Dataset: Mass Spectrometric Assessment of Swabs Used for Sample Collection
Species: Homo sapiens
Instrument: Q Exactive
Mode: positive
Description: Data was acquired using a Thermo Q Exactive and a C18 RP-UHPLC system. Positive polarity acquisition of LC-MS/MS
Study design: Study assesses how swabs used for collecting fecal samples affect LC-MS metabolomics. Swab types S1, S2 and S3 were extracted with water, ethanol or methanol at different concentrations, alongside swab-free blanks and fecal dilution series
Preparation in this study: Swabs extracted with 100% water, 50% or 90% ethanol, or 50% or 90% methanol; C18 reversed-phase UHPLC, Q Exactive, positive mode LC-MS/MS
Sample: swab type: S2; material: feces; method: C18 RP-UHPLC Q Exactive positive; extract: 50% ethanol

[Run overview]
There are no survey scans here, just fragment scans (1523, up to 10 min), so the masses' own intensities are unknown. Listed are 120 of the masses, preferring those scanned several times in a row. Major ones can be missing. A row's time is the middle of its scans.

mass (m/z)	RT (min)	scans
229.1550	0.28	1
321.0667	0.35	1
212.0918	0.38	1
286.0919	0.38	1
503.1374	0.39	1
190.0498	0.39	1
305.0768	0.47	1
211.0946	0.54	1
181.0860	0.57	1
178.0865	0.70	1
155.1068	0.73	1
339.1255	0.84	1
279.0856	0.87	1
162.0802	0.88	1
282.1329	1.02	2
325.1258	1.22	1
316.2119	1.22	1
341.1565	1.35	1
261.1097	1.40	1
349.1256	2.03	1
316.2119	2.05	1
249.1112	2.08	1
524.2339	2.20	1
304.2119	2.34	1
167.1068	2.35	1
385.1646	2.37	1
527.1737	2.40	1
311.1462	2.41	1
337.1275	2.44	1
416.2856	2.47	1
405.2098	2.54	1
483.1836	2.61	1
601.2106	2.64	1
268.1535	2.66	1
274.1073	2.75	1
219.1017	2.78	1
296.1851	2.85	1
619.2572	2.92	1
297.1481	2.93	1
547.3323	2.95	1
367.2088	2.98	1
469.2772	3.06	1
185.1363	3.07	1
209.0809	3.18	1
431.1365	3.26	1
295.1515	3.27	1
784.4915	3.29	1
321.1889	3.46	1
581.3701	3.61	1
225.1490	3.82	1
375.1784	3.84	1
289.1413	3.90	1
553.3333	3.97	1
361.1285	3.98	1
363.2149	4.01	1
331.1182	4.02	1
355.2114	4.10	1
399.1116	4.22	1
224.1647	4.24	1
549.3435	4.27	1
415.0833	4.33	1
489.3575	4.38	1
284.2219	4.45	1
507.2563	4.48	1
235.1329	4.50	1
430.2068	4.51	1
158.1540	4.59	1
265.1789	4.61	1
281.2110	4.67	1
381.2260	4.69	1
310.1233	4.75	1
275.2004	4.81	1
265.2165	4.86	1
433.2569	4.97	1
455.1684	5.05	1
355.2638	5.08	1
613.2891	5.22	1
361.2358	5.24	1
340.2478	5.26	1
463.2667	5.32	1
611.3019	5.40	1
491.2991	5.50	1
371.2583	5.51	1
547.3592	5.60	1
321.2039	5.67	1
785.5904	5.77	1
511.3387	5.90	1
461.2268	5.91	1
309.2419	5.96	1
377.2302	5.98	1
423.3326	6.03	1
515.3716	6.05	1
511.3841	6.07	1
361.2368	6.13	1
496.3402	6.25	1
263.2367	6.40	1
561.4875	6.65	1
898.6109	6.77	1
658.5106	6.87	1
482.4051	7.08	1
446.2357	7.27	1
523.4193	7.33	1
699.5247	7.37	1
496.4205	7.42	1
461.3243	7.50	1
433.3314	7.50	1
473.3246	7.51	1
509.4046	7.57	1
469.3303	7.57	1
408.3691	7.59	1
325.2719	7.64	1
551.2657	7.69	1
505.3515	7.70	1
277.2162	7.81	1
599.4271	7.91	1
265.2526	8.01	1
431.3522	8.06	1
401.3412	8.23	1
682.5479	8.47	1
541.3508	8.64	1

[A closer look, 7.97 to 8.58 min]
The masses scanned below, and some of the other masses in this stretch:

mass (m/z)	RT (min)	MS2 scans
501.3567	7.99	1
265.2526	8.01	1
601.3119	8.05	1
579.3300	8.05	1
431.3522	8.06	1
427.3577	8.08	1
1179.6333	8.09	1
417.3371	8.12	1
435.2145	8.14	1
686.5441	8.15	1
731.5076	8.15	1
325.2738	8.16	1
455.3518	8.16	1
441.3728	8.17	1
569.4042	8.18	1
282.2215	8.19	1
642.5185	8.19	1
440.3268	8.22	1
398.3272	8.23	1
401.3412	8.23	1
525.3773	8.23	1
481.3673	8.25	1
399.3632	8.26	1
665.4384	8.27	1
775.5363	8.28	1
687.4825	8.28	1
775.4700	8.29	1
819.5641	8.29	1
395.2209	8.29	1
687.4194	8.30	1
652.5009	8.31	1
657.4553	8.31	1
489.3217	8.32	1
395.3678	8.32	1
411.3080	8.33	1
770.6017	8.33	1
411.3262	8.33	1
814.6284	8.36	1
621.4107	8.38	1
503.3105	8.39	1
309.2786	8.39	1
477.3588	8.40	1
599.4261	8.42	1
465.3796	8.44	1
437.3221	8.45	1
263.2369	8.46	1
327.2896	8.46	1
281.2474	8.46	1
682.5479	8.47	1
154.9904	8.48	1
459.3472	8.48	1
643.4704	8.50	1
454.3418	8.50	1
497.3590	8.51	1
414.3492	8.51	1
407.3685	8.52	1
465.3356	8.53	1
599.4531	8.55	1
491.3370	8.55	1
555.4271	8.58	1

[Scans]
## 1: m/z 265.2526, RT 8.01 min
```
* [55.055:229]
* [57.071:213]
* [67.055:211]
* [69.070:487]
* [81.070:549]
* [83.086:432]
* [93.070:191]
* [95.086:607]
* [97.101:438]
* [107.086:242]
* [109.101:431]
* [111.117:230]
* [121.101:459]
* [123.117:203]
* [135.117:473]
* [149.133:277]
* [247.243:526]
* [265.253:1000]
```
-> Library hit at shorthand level: FA 18:1 | C18H34O2 | [M+H-H2O]+. Class: fatty acid.
Peak assignments:
55.055 C4H7+
57.071 C4H9+
67.055 C5H7+
69.070 C5H9+
81.070 C6H9+
83.086 C6H11+
93.070 C7H9+
95.086 C7H11+
97.101 C7H13+
107.086 C8H11+
109.101 C8H13+
111.117 C8H15+
121.101 C9H13+
123.117 C9H15+
135.117 C10H15+
149.133 C11H17+
247.243 C18H31+
265.253 C18H33O+ (precursor)

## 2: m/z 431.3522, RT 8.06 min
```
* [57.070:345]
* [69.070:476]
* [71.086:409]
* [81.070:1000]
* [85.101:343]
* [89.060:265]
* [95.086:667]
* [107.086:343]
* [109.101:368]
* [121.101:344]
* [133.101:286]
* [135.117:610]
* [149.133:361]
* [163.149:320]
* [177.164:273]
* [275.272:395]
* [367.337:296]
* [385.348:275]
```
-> The ion is C28H47O3+.
Peak assignments:
57.070 C4H9+
69.070 C5H9+
71.086 C5H11+
81.070 C6H9+
85.101 C6H13+
95.086 C7H11+
107.086 C8H11+
109.101 C8H13+
121.101 C9H13+
133.101 C10H13+
135.117 C10H15+
149.133 C11H17+
163.149 C12H19+
177.164 C13H21+
367.337 C27H43+
385.348 C27H45O+

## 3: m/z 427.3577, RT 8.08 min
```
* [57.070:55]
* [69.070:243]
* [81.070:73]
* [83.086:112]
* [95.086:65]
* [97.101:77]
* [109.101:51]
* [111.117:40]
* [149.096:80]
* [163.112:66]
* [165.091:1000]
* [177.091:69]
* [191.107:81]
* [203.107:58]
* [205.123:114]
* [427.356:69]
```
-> The ion is C29H47O2+. Class: Prenol lipids.
Peak assignments:
57.070 C4H9+
69.070 C5H9+
81.070 C6H9+
83.086 C6H11+
95.086 C7H11+
97.101 C7H13+
109.101 C8H13+
111.117 C8H15+
149.096 C10H13O+
163.112 C11H15O+
165.091 C10H13O2+
177.091 C11H13O2+
191.107 C12H15O2+
203.107 C13H15O2+
205.123 C13H17O2+
427.356 C29H47O2+ (precursor)

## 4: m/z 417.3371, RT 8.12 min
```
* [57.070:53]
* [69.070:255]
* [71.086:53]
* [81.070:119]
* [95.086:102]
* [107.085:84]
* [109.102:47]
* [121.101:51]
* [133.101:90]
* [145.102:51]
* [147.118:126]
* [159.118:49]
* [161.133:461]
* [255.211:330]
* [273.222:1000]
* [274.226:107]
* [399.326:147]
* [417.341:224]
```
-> Level 3: C27H44O3 | [M+H]+ | Tigogenin or isomer | CC1CCC2(OC1)OC1CC3C4CCC5CC(O)CCC5(C)C4CCC3(C)C1C2C. Compound class: Lipids and lipid-like molecules / Prenol lipids.
Peak assignments:
69.070 C5H9+
81.070 C6H9+
95.086 C7H11+
107.085 C8H11+
109.102 C8H13+
121.101 C9H13+
133.101 C10H13+
145.102 C11H13+
147.118 C11H15+
159.118 C12H15+
161.133 C12H17+
255.211 C19H27+
273.222 C19H29O+
417.341 C27H45O3+ (precursor)

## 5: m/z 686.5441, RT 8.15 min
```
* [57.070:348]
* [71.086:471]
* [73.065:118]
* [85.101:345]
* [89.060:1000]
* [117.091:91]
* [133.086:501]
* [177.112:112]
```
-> Tentatively CCCCCCCCCCCCCCCOCCOCCOCCOCCOCCOCCOCCOCCOCCOCCO or a related isomer (C35H72O11, [M+NH4]+). Class: Organooxygen compounds.
Peak assignments:
57.070 C4H9+
71.086 C5H11+
73.065 C4H9O+
85.101 C6H13+
89.060 C4H9O2+
117.091 C6H13O2+
133.086 C6H13O3+
177.112 C8H17O4+
Ranked candidates for C35H72O11 [M+NH4]+:
CCCCCCCCCCCCCCCOCCOCCOCCOCCOCCOCCOCCOCCOCCOCCO, p=0.40
something else, p=0.60

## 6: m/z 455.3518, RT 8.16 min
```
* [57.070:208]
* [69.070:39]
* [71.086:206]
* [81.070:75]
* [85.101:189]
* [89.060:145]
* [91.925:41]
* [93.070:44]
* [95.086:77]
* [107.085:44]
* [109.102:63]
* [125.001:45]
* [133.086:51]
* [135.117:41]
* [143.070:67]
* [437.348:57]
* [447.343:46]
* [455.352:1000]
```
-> The ion is C30H47O3+.
Peak assignments:
57.070 C4H9+
69.070 C5H9+
71.086 C5H11+
81.070 C6H9+
85.101 C6H13+
93.070 C7H9+
95.086 C7H11+
107.085 C8H11+
109.102 C8H13+
135.117 C10H15+
143.070 C7H11O3+
455.352 C30H47O3+ (precursor)

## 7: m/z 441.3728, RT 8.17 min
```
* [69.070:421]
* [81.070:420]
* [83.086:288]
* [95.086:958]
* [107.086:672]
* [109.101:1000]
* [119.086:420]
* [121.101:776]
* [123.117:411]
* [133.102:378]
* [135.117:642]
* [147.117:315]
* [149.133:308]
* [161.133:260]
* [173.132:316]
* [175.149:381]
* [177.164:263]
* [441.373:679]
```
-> The ion is C30H49O2+. Class: Prenol lipids.
Peak assignments:
69.070 C5H9+
81.070 C6H9+
83.086 C6H11+
95.086 C7H11+
107.086 C8H11+
109.101 C8H13+
119.086 C9H11+
121.101 C9H13+
123.117 C9H15+
133.102 C10H13+
135.117 C10H15+
147.117 C11H15+
149.133 C11H17+
161.133 C12H17+
173.132 C13H17+
175.149 C13H19+
177.164 C13H21+
441.373 C30H49O2+ (precursor)
Ranked candidates for C30H48O2 [M+H]+:
allobetulone, CC1(C)CCC23CCC4(C)C(CCC5C6(C)CCC(=O)C(C)(C)C6CCC54C)C2C1OC3, p=0.08
Betulinaldehyde, C=C(C)C1CCC2(C=O)CCC3(C)C(CCC4C5(C)CCC(O)C(C)(C)C5CCC43C)C12, p=0.04
CC1(C)CCC23CCC4(C)C(CCC5C6(C)C(=O)CCC(C)(C)C6CCC54C)C2C1OC3, p=0.04
C=C(C=O)C1CCC2(C)CCC3(C)C(CCC4C5(C)CCC(O)C(C)(C)C5CCC43C)C12, p=0.03
something else, p=0.81

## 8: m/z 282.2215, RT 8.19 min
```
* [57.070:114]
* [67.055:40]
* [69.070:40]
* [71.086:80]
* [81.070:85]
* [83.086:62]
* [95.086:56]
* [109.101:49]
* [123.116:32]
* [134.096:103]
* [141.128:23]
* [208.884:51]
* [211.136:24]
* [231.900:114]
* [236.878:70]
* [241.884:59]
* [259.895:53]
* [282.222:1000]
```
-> Best ion formula, uncertain: C20H28N+.
Peak assignments:
57.070 C4H9+
67.055 C5H7+
69.070 C5H9+
71.086 C5H11+
81.070 C6H9+
83.086 C6H11+
95.086 C7H11+
109.101 C8H13+
123.116 C9H15+
134.096 C9H12N+
211.136 C15H17N+•
282.222 C20H28N+ (precursor)

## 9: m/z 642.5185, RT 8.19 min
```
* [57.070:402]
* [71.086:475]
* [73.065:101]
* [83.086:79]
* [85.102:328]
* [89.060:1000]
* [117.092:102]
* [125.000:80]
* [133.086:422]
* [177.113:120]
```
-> C33H72NO10+; most likely C33H68O10 as [M+NH4]+. No structure assigned. Class: Organooxygen compounds.
Peak assignments:
57.070 C4H9+
71.086 C5H11+
73.065 C4H9O+
83.086 C6H11+
85.102 C6H13+
89.060 C4H9O2+
117.092 C6H13O2+
133.086 C6H13O3+
177.113 C8H17O4+

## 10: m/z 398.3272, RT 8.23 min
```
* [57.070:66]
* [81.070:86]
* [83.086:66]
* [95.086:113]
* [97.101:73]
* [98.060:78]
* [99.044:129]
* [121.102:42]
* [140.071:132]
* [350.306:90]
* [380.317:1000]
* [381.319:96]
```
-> The ion is C23H44NO4+.
Peak assignments:
57.070 C4H9+
81.070 C6H9+
83.086 C6H11+
95.086 C7H11+
97.101 C7H13+
98.060 C5H8NO+
99.044 C5H7O2+
121.102 C9H13+
140.071 C7H10NO2+
350.306 C22H40NO2+
380.317 C23H42NO3+

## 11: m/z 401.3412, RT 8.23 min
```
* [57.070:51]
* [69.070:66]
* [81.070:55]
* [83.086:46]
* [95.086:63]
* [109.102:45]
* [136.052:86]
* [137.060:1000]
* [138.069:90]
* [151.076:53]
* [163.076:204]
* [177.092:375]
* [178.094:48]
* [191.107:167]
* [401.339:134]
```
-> Level 3: related to the [M+H]+ ion of delta-Tocopherol, Cc1cc(O)cc2c1OC(C)(CCCC(C)CCCC(C)CCCC(C)C)CC2, with -H2 (-2.0157 Da). So [M+H]+ of C27H44O2. Probably two fewer hydrogens (one more ring or double bond); the site is not known.
Peak assignments:
57.070 C4H9+
69.070 C5H9+
81.070 C6H9+
83.086 C6H11+
95.086 C7H11+
109.102 C8H13+
137.060 C8H9O2+
151.076 C9H11O2+
163.076 C10H11O2+
177.092 C11H13O2+
191.107 C12H15O2+
401.339 C27H45O2+ (precursor)

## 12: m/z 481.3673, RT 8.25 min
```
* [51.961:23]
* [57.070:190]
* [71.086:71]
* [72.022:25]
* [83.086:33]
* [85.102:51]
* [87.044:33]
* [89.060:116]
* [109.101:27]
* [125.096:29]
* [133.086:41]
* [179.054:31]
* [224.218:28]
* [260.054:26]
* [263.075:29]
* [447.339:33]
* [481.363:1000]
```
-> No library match. No formula scored well. Small ions: 133.086 C6H13O3+, 125.096 C8H13O+, 109.101 C8H13+, 89.060 C4H9O2+, 87.044 C4H7O2+, 85.102 C6H13+, 83.086 C6H11+, 71.086 C5H11+, 57.070 C4H9+.

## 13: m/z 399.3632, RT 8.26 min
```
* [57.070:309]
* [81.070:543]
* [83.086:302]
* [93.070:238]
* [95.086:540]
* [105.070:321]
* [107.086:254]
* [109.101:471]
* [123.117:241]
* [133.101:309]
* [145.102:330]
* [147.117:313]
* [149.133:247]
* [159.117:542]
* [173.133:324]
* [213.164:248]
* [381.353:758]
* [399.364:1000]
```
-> The ion is C28H47O+. Class: Steroids and steroid derivatives.
Peak assignments:
57.070 C4H9+
81.070 C6H9+
83.086 C6H11+
93.070 C7H9+
95.086 C7H11+
105.070 C8H9+
107.086 C8H11+
109.101 C8H13+
123.117 C9H15+
133.101 C10H13+
145.102 C11H13+
147.117 C11H15+
149.133 C11H17+
159.117 C12H15+
173.133 C13H17+
213.164 C16H21+
381.353 C28H45+
399.364 C28H47O+ (precursor)

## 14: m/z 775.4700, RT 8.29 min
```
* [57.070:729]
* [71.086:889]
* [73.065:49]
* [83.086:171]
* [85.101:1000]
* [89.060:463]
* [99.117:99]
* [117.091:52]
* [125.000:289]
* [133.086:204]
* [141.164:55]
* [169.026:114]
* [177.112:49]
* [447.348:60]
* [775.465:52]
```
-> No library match. No formula scored well. Small ions: 141.164 C10H21+, 133.086 C6H13O3+, 117.091 C6H13O2+, 99.117 C7H15+, 89.060 C4H9O2+, 85.101 C6H13+, 83.086 C6H11+, 71.086 C5H11+, 57.070 C4H9+.

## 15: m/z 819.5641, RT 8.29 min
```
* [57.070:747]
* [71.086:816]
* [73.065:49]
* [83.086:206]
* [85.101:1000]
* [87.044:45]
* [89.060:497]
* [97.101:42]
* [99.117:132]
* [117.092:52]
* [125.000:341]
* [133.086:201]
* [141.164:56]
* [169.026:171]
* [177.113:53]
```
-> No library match. No formula scored well. Small ions: 141.164 C10H21+, 133.086 C6H13O3+, 117.092 C6H13O2+, 99.117 C7H15+, 89.060 C4H9O2+, 85.101 C6H13+, 83.086 C6H11+, 71.086 C5H11+, 57.070 C4H9+.

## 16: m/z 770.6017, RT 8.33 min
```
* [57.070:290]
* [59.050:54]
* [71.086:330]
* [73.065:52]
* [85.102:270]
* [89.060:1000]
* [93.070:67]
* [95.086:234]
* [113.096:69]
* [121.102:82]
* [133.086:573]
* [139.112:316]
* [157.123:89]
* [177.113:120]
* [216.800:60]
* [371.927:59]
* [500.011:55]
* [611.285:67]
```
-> Best ion formula, uncertain: C40H84NO12+. The call may need more than this one scan.
Peak assignments:
57.070 C4H9+
59.050 C3H7O+
71.086 C5H11+
73.065 C4H9O+
85.102 C6H13+
89.060 C4H9O2+
93.070 C7H9+
95.086 C7H11+
113.096 C7H13O+
121.102 C9H13+
133.086 C6H13O3+
139.112 C9H15O+
157.123 C9H17O2+
177.113 C8H17O4+
Ranked candidates for C40H80O12 [M+NH4]+:
CCCCCCCCC=CCCCCCCCCOCCOCCOCCOCCOCCOCCOCCOCCOCCOCCOCCO (in silico), p=0.13
something else, p=0.87

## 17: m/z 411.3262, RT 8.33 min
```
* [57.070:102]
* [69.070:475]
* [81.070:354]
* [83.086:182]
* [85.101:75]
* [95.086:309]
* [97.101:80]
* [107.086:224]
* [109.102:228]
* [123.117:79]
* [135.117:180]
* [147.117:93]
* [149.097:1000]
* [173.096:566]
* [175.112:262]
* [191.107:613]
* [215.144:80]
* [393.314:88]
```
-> Tentatively CC(C)C(C)C=CC(C)C1CCC2C3=C(CCC21C)C1(C)CCC(O)CC1=CC3=O or a related isomer (C28H42O2, [M+H]+). Class: Steroids and steroid derivatives.
Peak assignments:
57.070 C4H9+
69.070 C5H9+
81.070 C6H9+
83.086 C6H11+
85.101 C6H13+
95.086 C7H11+
97.101 C7H13+
107.086 C8H11+
109.102 C8H13+
123.117 C9H15+
135.117 C10H15+
147.117 C11H15+
149.097 C10H13O+
173.096 C12H13O+
175.112 C12H15O+
191.107 C12H15O2+
215.144 C15H19O+
Ranked candidates:
CC(C)C(C)C=CC(C)C1CCC2C3=C(CCC21C)C1(C)CCC(O)CC1=CC3=O as [M+H]+, p=0.44
Ergosterol peroxide, CC(C)C(C)C=CC(C)C1CCC2C1(C)CCC1C23C=CC2(CC(O)CCC12C)OO3 as [M+H-H2O]+, p=0.04
something else, p=0.52

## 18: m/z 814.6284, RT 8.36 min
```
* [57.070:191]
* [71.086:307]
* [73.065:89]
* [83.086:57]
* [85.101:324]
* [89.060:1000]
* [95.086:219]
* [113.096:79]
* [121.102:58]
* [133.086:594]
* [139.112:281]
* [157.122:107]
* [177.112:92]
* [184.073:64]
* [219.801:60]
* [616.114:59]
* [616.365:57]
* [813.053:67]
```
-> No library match. No formula scored well. Small ions: 157.122 C9H17O2+, 139.112 C9H15O+, 133.086 C6H13O3+, 121.102 C9H13+, 113.096 C7H13O+, 95.086 C7H11+, 89.060 C4H9O2+, 85.101 C6H13+, 83.086 C6H11+, 73.065 C4H9O+, 71.086 C5H11+, 57.070 C4H9+.

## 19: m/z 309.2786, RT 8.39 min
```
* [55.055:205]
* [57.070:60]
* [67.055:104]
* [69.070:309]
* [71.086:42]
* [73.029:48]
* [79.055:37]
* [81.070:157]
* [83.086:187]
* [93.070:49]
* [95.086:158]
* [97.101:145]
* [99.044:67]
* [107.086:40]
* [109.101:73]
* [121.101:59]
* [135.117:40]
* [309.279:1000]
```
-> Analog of FA 22:1; mass difference -30.0470, -C2H6. So [M+H]+ of C20H36O2.
Peak assignments:
55.055 C4H7+
57.070 C4H9+
67.055 C5H7+
69.070 C5H9+
71.086 C5H11+
79.055 C6H7+
81.070 C6H9+
83.086 C6H11+
93.070 C7H9+
95.086 C7H11+
97.101 C7H13+
107.086 C8H11+
109.101 C8H13+
121.101 C9H13+
135.117 C10H15+
309.279 C20H37O2+ (precursor)

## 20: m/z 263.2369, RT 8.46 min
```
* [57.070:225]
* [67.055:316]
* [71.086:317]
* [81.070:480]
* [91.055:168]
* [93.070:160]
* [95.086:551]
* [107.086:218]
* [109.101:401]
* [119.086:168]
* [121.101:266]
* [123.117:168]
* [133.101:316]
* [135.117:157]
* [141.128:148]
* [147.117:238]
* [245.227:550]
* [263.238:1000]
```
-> The ion is C18H31O+. Class: Fatty Acyls.
Peak assignments:
57.070 C4H9+
67.055 C5H7+
71.086 C5H11+
81.070 C6H9+
91.055 C7H7+
93.070 C7H9+
95.086 C7H11+
107.086 C8H11+
109.101 C8H13+
119.086 C9H11+
121.101 C9H13+
123.117 C9H15+
133.101 C10H13+
135.117 C10H15+
141.128 C9H17O+
147.117 C11H15+
245.227 C18H29+
263.238 C18H31O+ (precursor)

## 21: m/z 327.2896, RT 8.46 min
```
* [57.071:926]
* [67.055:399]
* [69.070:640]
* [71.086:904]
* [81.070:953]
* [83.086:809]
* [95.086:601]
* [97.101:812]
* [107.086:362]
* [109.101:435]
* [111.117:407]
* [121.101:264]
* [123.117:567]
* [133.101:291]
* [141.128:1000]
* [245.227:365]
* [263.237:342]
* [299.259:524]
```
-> The ion is C20H39O3+.
Peak assignments:
57.071 C4H9+
67.055 C5H7+
69.070 C5H9+
71.086 C5H11+
81.070 C6H9+
83.086 C6H11+
95.086 C7H11+
97.101 C7H13+
107.086 C8H11+
109.101 C8H13+
111.117 C8H15+
121.101 C9H13+
123.117 C9H15+
133.101 C10H13+
141.128 C9H17O+
245.227 C18H29+
263.237 C18H31O+
299.259 C18H35O3+

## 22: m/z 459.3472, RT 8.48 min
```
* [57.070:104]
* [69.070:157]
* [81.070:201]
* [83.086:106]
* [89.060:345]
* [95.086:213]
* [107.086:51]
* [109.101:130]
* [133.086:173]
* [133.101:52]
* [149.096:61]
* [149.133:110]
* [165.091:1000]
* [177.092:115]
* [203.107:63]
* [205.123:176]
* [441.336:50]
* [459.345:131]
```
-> C29H47O4+; most likely C29H46O4 as [M+H]+. No structure assigned. Class: Prenol lipids.
Peak assignments:
57.070 C4H9+
69.070 C5H9+
81.070 C6H9+
83.086 C6H11+
95.086 C7H11+
107.086 C8H11+
109.101 C8H13+
133.101 C10H13+
149.096 C10H13O+
149.133 C11H17+
165.091 C10H13O2+
177.092 C11H13O2+
203.107 C13H15O2+
205.123 C13H17O2+
441.336 C29H45O3+
459.345 C29H47O4+ (precursor)
Ranked candidates for C29H46O4 [M+H]+:
CC(=CCCC(C)CCCC(C)CCCC1(C)CCc2c(C)c(O)c(C)c(C)c2O1)C(=O)O (in silico), p=0.12
Cc1c(C)c2c(c(C=O)c1O)CCC(C)(C(=O)CCC(C)CCCC(C)CCCC(C)C)O2, p=0.03
something else, p=0.85

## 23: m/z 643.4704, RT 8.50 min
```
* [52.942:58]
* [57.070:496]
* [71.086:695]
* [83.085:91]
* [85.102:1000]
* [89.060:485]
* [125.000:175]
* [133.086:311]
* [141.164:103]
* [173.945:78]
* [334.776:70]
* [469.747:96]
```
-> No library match. No formula scored well. Small ions: 141.164 C10H21+, 133.086 C6H13O3+, 89.060 C4H9O2+, 85.102 C6H13+, 83.085 C6H11+, 71.086 C5H11+, 57.070 C4H9+.

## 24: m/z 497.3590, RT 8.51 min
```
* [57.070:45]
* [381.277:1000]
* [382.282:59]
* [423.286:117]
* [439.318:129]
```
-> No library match. Tentative formulas, best first: C30H50NaO4+, score 0.17.

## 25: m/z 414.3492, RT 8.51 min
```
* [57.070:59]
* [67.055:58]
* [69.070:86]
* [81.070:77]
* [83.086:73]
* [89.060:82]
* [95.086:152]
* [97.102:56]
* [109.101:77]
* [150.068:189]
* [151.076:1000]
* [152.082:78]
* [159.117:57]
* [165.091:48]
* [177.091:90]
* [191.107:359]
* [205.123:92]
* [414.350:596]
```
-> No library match. Tentative formulas, best first: C24H49NO2P+, score 0.09. Small ions: 159.117 C12H15+, 151.076 C9H11O2+, 109.101 C8H13+, 97.102 C7H13+, 95.086 C7H11+, 89.060 C4H9O2+, 83.086 C6H11+, 81.070 C6H9+, 69.070 C5H9+, 67.055 C5H7+, 57.070 C4H9+.

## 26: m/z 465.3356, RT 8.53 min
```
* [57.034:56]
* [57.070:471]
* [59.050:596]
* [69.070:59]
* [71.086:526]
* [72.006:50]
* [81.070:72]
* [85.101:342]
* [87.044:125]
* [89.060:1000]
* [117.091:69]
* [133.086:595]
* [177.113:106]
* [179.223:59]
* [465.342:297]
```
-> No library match. Tentative formulas, best first: C24H50O6P+, score 0.11; C23H49N2O5S+, score 0.08. Small ions: 133.086 C6H13O3+, 117.091 C6H13O2+, 89.060 C4H9O2+, 87.044 C4H7O2+, 85.101 C6H13+, 81.070 C6H9+, 71.086 C5H11+, 69.070 C5H9+, 59.050 C3H7O+, 57.070 C4H9+, 57.034 C3H5O+.

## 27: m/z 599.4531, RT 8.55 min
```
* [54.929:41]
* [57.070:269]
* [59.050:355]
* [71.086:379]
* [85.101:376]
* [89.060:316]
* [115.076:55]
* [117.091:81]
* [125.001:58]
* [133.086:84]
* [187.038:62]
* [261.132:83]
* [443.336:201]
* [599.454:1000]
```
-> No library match. Tentative formulas, best first: C34H63O8+, score 0.39. Small ions: 133.086 C6H13O3+, 117.091 C6H13O2+, 115.076 C6H11O2+, 89.060 C4H9O2+, 85.101 C6H13+, 71.086 C5H11+, 59.050 C3H7O+, 57.070 C4H9+.

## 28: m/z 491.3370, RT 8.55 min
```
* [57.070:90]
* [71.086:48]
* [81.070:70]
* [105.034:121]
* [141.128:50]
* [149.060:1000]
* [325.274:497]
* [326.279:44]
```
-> Precursor ion composition C29H47O6+; no structure assigned.
Peak assignments:
57.070 C4H9+
71.086 C5H11+
81.070 C6H9+
105.034 C7H5O+
141.128 C9H17O+
149.060 C9H9O2+
325.274 C20H37O3+

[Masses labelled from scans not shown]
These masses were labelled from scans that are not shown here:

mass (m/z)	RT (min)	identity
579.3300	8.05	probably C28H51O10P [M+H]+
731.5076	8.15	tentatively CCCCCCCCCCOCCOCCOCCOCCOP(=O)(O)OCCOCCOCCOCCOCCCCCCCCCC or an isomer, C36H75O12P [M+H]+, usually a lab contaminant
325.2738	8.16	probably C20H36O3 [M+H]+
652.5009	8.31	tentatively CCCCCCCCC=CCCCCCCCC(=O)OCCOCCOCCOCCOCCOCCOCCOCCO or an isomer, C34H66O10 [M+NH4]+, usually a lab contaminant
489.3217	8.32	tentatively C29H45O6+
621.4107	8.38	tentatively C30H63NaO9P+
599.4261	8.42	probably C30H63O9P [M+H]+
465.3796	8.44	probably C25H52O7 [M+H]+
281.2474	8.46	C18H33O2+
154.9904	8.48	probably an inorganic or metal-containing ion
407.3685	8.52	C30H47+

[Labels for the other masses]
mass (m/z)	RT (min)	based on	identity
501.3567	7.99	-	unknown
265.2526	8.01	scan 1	putatively FA 18:1, C18H34O2 [M+H-H2O]+
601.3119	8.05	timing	probably [M+Na]+ of the molecule that gives 579.3300 (C28H51O10P)
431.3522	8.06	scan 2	C28H47O3+
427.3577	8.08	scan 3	C29H47O2+
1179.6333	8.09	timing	probably [2M+Na]+ of the molecule that gives 579.3300 (C28H51O10P)
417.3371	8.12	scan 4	tentatively Tigogenin or an isomer, C27H44O3 [M+H]+
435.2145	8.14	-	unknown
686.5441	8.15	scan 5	tentatively CCCCCCCCCCCCCCCOCCOCCOCCOCCOCCOCCOCCOCCOCCOCCO or an isomer, C35H72O11 [M+NH4]+, usually a lab contaminant
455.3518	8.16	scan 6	C30H47O3+
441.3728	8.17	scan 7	C30H49O2+
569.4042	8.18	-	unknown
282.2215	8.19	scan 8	tentatively C20H28N+
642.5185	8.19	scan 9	probably C33H68O10 [M+NH4]+
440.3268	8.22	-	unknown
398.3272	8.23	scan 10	C23H44NO4+
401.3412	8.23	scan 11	probably C27H44O2 [M+H]+
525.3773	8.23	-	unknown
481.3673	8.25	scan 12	unknown
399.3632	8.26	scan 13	C28H47O+
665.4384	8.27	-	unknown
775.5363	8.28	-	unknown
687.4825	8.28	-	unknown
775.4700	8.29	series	likely an ethoxylated polymer, in a series with steps of C2H4O
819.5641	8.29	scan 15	unknown
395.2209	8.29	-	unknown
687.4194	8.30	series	likely an ethoxylated polymer, in a series with steps of C2H4O
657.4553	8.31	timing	probably [M+Na]+ of the molecule that gives 652.5009 (C34H66O10), usually a lab contaminant
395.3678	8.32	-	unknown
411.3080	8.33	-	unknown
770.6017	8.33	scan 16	tentatively C40H84NO12+
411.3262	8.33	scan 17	tentatively CC(C)C(C)C=CC(C)C1CCC2C3=C(CCC21C)C1(C)CCC(O)CC1=CC3=O or an isomer, C28H42O2 [M+H]+
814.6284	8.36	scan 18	unknown
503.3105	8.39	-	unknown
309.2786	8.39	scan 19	probably C20H36O2 [M+H]+
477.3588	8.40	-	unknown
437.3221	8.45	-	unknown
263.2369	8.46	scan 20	C18H31O+
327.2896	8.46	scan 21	C20H39O3+
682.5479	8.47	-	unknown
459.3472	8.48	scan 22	probably C29H46O4 [M+H]+
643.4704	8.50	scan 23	unknown
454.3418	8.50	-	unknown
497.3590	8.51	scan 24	unknown
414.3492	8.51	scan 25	unknown
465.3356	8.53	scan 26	unknown
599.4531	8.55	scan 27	unknown
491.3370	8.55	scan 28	C29H47O6+
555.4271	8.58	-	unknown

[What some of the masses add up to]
- At 8.05 min, 3 masses probably come from one molecule, C28H51O10P: 579.3300 [M+H]+, 601.3119 [M+Na]+ and 1179.6333 [2M+Na]+.
- At 8.31 min, 2 masses probably come from one molecule, tentatively CCCCCCCCC=CCCCCCCCC(=O)OCCOCCOCCOCCOCCOCCOCCOCCO or an isomer (C34H66O10), usually a lab contaminant: 652.5009 [M+NH4]+ and 657.4553 [M+Na]+.